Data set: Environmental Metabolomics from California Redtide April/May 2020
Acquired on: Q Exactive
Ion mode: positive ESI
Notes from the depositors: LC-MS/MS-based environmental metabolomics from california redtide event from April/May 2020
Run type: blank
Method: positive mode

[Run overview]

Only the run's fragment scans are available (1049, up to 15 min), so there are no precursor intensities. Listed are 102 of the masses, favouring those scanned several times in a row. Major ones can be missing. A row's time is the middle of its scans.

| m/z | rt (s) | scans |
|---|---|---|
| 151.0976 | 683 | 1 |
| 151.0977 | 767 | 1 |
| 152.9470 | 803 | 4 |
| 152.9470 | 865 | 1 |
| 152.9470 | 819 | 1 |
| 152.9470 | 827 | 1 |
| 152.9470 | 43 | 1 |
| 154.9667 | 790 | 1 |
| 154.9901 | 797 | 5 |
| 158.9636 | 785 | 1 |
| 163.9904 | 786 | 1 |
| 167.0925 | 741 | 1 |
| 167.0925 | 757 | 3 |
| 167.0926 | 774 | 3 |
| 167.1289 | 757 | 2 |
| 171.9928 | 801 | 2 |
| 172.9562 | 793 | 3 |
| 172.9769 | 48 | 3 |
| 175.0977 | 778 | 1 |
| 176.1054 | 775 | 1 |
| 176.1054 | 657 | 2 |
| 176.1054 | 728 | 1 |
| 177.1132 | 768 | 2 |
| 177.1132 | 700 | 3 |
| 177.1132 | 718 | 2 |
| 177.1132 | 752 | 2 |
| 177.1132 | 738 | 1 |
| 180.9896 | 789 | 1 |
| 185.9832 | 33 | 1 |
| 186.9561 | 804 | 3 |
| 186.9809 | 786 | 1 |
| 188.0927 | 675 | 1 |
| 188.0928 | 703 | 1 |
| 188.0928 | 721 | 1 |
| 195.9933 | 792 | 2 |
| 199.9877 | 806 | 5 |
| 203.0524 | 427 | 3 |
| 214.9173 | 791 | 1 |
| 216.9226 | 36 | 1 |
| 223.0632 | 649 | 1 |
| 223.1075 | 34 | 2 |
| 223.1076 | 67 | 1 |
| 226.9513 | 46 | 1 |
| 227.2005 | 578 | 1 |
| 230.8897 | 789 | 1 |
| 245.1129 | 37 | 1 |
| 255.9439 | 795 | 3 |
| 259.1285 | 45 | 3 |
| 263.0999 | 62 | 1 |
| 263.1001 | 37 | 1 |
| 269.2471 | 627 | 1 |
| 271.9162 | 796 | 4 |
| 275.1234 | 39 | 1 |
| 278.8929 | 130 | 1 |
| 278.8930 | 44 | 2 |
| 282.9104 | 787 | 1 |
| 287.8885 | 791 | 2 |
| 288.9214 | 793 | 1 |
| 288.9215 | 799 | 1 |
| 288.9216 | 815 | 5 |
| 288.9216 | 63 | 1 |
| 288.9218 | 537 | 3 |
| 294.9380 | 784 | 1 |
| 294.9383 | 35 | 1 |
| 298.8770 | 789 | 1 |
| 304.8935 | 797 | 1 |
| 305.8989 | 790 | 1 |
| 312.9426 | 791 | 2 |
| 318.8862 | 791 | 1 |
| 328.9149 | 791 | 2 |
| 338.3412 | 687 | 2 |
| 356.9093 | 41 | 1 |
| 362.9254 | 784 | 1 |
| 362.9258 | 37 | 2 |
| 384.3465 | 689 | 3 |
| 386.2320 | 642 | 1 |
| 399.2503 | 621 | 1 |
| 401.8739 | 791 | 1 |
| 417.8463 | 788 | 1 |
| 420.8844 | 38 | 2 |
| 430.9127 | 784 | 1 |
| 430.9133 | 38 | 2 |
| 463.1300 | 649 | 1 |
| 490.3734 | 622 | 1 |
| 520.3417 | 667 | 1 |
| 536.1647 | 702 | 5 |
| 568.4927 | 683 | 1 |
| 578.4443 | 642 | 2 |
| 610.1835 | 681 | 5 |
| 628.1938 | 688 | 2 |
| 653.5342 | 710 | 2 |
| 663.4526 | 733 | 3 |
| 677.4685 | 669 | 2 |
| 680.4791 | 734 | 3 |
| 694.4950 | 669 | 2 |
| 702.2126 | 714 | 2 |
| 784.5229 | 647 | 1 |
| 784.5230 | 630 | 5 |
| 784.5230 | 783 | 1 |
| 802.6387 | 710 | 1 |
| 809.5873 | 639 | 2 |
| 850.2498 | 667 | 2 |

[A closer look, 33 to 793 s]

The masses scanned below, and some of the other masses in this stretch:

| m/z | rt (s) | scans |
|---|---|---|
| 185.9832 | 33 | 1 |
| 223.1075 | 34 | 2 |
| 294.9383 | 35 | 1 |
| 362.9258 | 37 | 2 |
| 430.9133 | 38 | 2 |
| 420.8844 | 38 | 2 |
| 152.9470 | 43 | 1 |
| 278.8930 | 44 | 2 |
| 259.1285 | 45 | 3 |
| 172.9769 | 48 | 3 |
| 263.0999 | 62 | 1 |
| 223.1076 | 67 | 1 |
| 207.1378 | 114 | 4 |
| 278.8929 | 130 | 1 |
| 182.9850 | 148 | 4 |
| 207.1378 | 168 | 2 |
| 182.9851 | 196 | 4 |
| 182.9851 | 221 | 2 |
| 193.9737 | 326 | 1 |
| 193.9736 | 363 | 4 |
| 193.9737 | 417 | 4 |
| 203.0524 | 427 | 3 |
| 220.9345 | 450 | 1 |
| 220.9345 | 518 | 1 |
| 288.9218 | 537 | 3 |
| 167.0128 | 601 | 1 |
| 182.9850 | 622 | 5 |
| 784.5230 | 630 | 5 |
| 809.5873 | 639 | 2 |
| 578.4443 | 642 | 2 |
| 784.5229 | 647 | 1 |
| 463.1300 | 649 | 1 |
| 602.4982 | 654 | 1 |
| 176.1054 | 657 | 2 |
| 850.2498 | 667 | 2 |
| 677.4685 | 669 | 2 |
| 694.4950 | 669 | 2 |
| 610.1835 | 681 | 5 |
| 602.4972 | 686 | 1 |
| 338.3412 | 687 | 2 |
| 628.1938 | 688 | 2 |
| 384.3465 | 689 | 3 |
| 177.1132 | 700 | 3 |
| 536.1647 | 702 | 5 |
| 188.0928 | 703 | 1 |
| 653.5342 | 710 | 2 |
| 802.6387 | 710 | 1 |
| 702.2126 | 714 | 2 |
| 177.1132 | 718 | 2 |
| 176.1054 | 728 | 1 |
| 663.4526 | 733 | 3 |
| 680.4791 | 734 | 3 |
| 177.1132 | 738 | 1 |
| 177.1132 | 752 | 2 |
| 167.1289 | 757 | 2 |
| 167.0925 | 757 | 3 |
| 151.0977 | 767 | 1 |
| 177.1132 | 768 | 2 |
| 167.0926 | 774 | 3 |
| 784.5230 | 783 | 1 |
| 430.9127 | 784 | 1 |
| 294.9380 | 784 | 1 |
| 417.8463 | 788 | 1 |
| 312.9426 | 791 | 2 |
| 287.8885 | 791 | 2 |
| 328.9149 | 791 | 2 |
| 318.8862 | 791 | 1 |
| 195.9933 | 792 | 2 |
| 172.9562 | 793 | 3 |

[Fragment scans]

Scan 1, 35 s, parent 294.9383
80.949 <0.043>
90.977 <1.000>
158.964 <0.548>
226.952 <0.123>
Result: Reads as salt cluster ion.

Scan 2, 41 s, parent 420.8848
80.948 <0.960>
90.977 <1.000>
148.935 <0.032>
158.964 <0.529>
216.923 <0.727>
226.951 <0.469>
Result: Reads as inorganic or metal-containing ion.

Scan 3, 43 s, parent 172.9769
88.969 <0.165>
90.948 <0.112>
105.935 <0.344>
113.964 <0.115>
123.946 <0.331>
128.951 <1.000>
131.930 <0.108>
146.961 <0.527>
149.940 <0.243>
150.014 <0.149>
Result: Reads as inorganic or metal-containing ion.

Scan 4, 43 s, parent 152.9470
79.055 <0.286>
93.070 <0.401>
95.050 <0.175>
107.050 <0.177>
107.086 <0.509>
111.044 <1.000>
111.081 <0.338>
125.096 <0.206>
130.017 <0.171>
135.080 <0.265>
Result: No formula scored well. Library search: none.

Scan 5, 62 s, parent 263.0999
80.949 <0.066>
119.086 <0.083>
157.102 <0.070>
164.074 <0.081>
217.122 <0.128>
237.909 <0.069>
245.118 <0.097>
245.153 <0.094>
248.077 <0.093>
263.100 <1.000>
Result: Composition C11H16N2NaO4+; not identified further. Another ion of the same compound would help confirm this.

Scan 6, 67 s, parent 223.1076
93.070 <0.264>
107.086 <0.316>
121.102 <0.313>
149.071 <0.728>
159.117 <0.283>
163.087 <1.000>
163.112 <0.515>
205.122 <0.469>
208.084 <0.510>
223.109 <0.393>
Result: Ion C11H15N2O3+, likely [M+H]+ of C11H14N2O3; structure open.
Annotated peaks:
  m/z 93.070 C7H9+ (C4H6N2O3 lost)
  m/z 107.086 C8H11+ (C3H4N2O3 lost)
  m/z 121.102 C9H13+ (C2H2N2O3 lost)
  m/z 149.071 C8H9N2O+ (C3H6O2 lost)
  m/z 163.087 C9H11N2O+ (C2H4O2 lost)
  m/z 208.084 C10H12N2O3+•
  m/z 223.109 C11H15N2O3+ precursor

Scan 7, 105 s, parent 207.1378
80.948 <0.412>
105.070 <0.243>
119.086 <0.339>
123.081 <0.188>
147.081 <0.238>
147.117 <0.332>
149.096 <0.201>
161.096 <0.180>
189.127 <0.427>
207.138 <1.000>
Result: Ion C13H19O2+, likely [M+H]+ of C13H18O2; structure open.
Annotated peaks:
  m/z 105.070 C8H9+ (C5H10O2 lost)
  m/z 119.086 C9H11+ (C4H8O2 lost)
  m/z 123.081 C8H11O+ (C5H8O lost)
  m/z 147.081 C10H11O+ (C3H8O lost)
  m/z 147.117 C11H15+ (C2H4O2 lost)
  m/z 149.096 C10H13O+ (C3H6O lost)
  m/z 161.096 C11H13O+ (C2H6O lost)
  m/z 189.127 C13H17O+ (H2O lost)
  m/z 207.138 C13H19O2+ precursor

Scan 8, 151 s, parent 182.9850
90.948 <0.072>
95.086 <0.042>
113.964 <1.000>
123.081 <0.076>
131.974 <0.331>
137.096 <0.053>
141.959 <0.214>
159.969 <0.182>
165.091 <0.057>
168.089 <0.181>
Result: Reads as inorganic or metal-containing ion. A better scan would help confirm this.

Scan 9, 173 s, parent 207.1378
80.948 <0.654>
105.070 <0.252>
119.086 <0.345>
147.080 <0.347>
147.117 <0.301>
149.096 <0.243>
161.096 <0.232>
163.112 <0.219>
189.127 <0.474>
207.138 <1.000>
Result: Ion C13H19O2+, likely [M+H]+ of C13H18O2; structure open.
Annotated peaks:
  m/z 105.070 C8H9+ (C5H10O2 lost)
  m/z 119.086 C9H11+ (C4H8O2 lost)
  m/z 147.080 C10H11O+ (C3H8O lost)
  m/z 147.117 C11H15+ (C2H4O2 lost)
  m/z 149.096 C10H13O+ (C3H6O lost)
  m/z 161.096 C11H13O+ (C2H6O lost)
  m/z 163.112 C11H15O+ (C2H4O lost)
  m/z 189.127 C13H17O+ (H2O lost)
  m/z 207.138 C13H19O2+ precursor

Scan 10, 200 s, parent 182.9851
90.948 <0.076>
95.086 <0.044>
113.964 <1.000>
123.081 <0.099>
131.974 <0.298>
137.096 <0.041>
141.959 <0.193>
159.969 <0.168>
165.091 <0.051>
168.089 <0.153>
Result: Reads as inorganic or metal-containing ion. A better scan would help confirm this.

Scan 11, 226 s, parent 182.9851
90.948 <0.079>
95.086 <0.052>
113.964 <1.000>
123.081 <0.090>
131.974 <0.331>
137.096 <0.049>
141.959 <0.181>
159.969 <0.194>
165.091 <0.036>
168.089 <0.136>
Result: Reads as inorganic or metal-containing ion. A better scan would help confirm this.

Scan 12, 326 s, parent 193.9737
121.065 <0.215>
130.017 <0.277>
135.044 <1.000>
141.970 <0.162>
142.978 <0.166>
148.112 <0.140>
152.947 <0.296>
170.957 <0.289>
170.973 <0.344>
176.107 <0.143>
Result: Reads as inorganic or metal-containing ion. A better scan would help confirm this.

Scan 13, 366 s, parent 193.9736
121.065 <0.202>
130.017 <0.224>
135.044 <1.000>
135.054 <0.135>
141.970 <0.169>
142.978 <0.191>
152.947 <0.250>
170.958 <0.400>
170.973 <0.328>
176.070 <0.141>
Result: Reads as inorganic or metal-containing ion. A better scan would help confirm this.

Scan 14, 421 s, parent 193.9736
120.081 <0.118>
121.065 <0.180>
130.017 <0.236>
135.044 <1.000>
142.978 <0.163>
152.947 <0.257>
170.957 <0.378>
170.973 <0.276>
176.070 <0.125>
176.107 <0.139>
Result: Reads as inorganic or metal-containing ion. A better scan would help confirm this.

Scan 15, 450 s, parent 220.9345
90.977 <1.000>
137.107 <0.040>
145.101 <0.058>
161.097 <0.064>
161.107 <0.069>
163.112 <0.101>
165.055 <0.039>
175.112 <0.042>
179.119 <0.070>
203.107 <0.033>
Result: No formula scored well. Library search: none.

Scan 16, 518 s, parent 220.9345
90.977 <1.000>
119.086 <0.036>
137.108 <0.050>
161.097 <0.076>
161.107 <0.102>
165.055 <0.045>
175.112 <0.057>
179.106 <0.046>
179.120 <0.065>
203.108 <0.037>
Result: No formula scored well. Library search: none.

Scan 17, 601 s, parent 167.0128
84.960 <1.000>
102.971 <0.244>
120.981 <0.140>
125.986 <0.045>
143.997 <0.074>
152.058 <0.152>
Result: Reads as inorganic or metal-containing ion.

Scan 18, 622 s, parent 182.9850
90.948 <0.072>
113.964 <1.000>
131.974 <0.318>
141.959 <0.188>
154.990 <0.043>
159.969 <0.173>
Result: Reads as inorganic or metal-containing ion.

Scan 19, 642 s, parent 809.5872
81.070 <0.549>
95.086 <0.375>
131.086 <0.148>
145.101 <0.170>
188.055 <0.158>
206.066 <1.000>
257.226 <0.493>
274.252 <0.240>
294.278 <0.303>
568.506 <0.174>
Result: Fragments with one fitting formula: 145.101 C11H13+, 131.086 C10H11+, 95.086 C7H11+, 81.070 C6H9+. No formula scored well. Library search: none.

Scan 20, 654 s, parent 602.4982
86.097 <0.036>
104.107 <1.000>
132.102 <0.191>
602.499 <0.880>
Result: [M+H]+ of C34H67NO7; a weak lead is CCCCCCCCCCCCCCCCCCCCCCCC(=O)OCC(O)COC(OCC[N+](C)(C)C)C(=O)[O-] or something close to it.
Annotated peaks:
  m/z 104.107 C5H14NO+
  m/z 132.102 C6H14NO2+
  m/z 602.499 C34H68NO7+ precursor

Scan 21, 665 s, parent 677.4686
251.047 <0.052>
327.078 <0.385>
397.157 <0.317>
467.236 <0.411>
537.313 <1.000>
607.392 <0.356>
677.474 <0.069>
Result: Ion formula probably C43H66O4P+.
Chance of each structure for C43H65O4P [M+H]+:
  CCC(C)(C)c1ccc(OP(=O)(Oc2ccc(C(C)(C)CC)cc2C(C)(C)CC)Oc2ccc(C(C)(C)CC)cc2C(C)(C)CC)cc1 (in silico): 0.17
  not listed: 0.83
Annotated peaks:
  m/z 251.047 C12H12O4P+
  m/z 327.078 C18H16O4P+
  m/z 397.157 C23H26O4P+
  m/z 467.236 C28H36O4P+
  m/z 537.313 C33H46O4P+ (C10H20 lost)
  m/z 607.392 C38H56O4P+ (C5H10 lost)
  m/z 677.474 C43H66O4P+ precursor

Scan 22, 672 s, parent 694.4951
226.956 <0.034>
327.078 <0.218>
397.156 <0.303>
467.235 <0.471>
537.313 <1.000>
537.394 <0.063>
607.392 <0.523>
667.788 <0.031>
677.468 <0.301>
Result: Ion formula probably C43H69NO4P+.
Annotated peaks:
  m/z 327.078 C18H16O4P+
  m/z 397.156 C23H26O4P+
  m/z 467.235 C28H36O4P+
  m/z 537.313 C33H46O4P+ (C10H23N lost)
  m/z 607.392 C38H56O4P+ (C5H13N lost)

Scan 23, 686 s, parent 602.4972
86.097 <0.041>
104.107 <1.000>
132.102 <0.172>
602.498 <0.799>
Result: [M+H]+ of C34H67NO7; a weak lead is CCCCCCCCCCCCCCCCCCCCCCCC(=O)OCC(O)COC(OCC[N+](C)(C)C)C(=O)[O-] or something close to it.
Annotated peaks:
  m/z 86.097 C5H12N+
  m/z 104.107 C5H14NO+
  m/z 132.102 C6H14NO2+
  m/z 602.498 C34H68NO7+ precursor

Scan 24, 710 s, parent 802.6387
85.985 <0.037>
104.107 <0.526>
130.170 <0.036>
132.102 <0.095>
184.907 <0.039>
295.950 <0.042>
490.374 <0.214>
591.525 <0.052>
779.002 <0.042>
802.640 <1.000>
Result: Fragments with one fitting formula: 132.102 C6H14NO2+, 104.107 C5H14NO+. No formula scored well. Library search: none.

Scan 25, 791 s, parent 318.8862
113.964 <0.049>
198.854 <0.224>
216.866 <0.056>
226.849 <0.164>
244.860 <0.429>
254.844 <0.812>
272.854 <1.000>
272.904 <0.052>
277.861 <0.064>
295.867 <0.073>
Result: Reads as inorganic or metal-containing ion.

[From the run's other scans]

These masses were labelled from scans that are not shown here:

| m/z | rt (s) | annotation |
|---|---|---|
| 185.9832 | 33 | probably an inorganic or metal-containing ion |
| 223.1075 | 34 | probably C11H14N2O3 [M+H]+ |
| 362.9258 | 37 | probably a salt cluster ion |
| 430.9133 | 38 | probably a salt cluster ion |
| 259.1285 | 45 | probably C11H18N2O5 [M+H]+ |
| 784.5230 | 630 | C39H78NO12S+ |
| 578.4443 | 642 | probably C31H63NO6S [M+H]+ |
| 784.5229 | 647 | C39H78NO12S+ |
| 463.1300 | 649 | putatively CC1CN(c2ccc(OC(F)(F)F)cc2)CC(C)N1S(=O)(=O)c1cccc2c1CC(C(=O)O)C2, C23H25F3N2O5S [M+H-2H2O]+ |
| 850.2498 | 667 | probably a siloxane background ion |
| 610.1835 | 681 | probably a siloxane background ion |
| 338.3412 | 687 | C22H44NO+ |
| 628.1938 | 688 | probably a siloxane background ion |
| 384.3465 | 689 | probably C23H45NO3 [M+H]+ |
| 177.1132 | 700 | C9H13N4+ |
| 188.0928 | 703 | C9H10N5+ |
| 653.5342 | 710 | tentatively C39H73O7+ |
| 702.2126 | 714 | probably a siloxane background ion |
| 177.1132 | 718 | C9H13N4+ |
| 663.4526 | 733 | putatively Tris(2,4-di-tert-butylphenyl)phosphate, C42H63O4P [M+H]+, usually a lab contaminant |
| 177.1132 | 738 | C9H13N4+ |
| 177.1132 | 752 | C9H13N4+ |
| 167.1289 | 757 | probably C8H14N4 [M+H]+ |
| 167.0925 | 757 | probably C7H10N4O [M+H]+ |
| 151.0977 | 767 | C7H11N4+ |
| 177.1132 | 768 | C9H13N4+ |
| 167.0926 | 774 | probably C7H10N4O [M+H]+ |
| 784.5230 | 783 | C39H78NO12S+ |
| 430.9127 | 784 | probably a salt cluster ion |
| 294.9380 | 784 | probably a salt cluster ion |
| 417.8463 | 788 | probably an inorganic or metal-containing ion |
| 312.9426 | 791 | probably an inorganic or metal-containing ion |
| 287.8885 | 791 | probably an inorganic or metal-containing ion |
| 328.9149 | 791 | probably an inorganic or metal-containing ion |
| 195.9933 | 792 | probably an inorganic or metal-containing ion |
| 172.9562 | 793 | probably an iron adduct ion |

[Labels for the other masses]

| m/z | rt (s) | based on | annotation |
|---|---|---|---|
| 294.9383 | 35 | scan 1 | probably a salt cluster ion |
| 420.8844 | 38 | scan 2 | probably an inorganic or metal-containing ion |
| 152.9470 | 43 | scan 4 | unlabelled |
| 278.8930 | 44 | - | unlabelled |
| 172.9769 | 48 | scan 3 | probably an inorganic or metal-containing ion |
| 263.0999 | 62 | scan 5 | probably C11H16N2NaO4+ |
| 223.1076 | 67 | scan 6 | probably C11H14N2O3 [M+H]+ |
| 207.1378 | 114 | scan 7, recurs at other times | probably C13H18O2 [M+H]+ (perhaps background, or a peak's tail) |
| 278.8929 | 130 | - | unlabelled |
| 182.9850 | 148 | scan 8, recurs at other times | probably an inorganic or metal-containing ion (perhaps background, or a peak's tail) |
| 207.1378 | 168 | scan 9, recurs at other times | probably C13H18O2 [M+H]+ (perhaps background, or a peak's tail) |
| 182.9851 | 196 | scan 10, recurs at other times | probably an inorganic or metal-containing ion (perhaps background, or a peak's tail) |
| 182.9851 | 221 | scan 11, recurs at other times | probably an inorganic or metal-containing ion (perhaps background, or a peak's tail) |
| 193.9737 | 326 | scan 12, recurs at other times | probably an inorganic or metal-containing ion (perhaps background, or a peak's tail) |
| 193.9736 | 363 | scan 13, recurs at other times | probably an inorganic or metal-containing ion (perhaps background, or a peak's tail) |
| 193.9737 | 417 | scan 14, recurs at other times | probably an inorganic or metal-containing ion (perhaps background, or a peak's tail) |
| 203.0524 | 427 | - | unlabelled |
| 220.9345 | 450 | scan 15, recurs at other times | unlabelled (perhaps background, or a peak's tail) |
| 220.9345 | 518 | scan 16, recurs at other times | unlabelled (perhaps background, or a peak's tail) |
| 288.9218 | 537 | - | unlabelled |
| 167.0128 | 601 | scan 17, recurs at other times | probably an inorganic or metal-containing ion (perhaps background, or a peak's tail) |
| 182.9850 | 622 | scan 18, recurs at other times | probably an inorganic or metal-containing ion (perhaps background, or a peak's tail) |
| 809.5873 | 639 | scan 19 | unlabelled |
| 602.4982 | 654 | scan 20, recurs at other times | tentatively CCCCCCCCCCCCCCCCCCCCCCCC(=O)OCC(O)COC(OCC[N+](C)(C)C)C(=O)[O-] or an isomer, C34H67NO7 [M+H]+ (perhaps background, or a peak's tail) |
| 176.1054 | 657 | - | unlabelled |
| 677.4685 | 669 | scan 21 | tentatively C43H66O4P+ |
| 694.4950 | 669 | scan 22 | tentatively C43H69NO4P+ |
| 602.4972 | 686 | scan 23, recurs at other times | tentatively CCCCCCCCCCCCCCCCCCCCCCCC(=O)OCC(O)COC(OCC[N+](C)(C)C)C(=O)[O-] or an isomer, C34H67NO7 [M+H]+ (perhaps background, or a peak's tail) |
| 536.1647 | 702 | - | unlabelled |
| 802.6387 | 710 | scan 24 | unlabelled |
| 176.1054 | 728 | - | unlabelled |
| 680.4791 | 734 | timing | probably [M+NH4]+ of the molecule that gives 663.4526 (putatively Tris(2,4-di-tert-butylphenyl)phosphate), usually a lab contaminant |
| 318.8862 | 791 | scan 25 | probably an inorganic or metal-containing ion |

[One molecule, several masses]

- At 733 s, 2 masses probably come from one molecule, putatively Tris(2,4-di-tert-butylphenyl)phosphate (C42H63O4P), usually a lab contaminant: 663.4526 [M+H]+ and 680.4791 [M+NH4]+.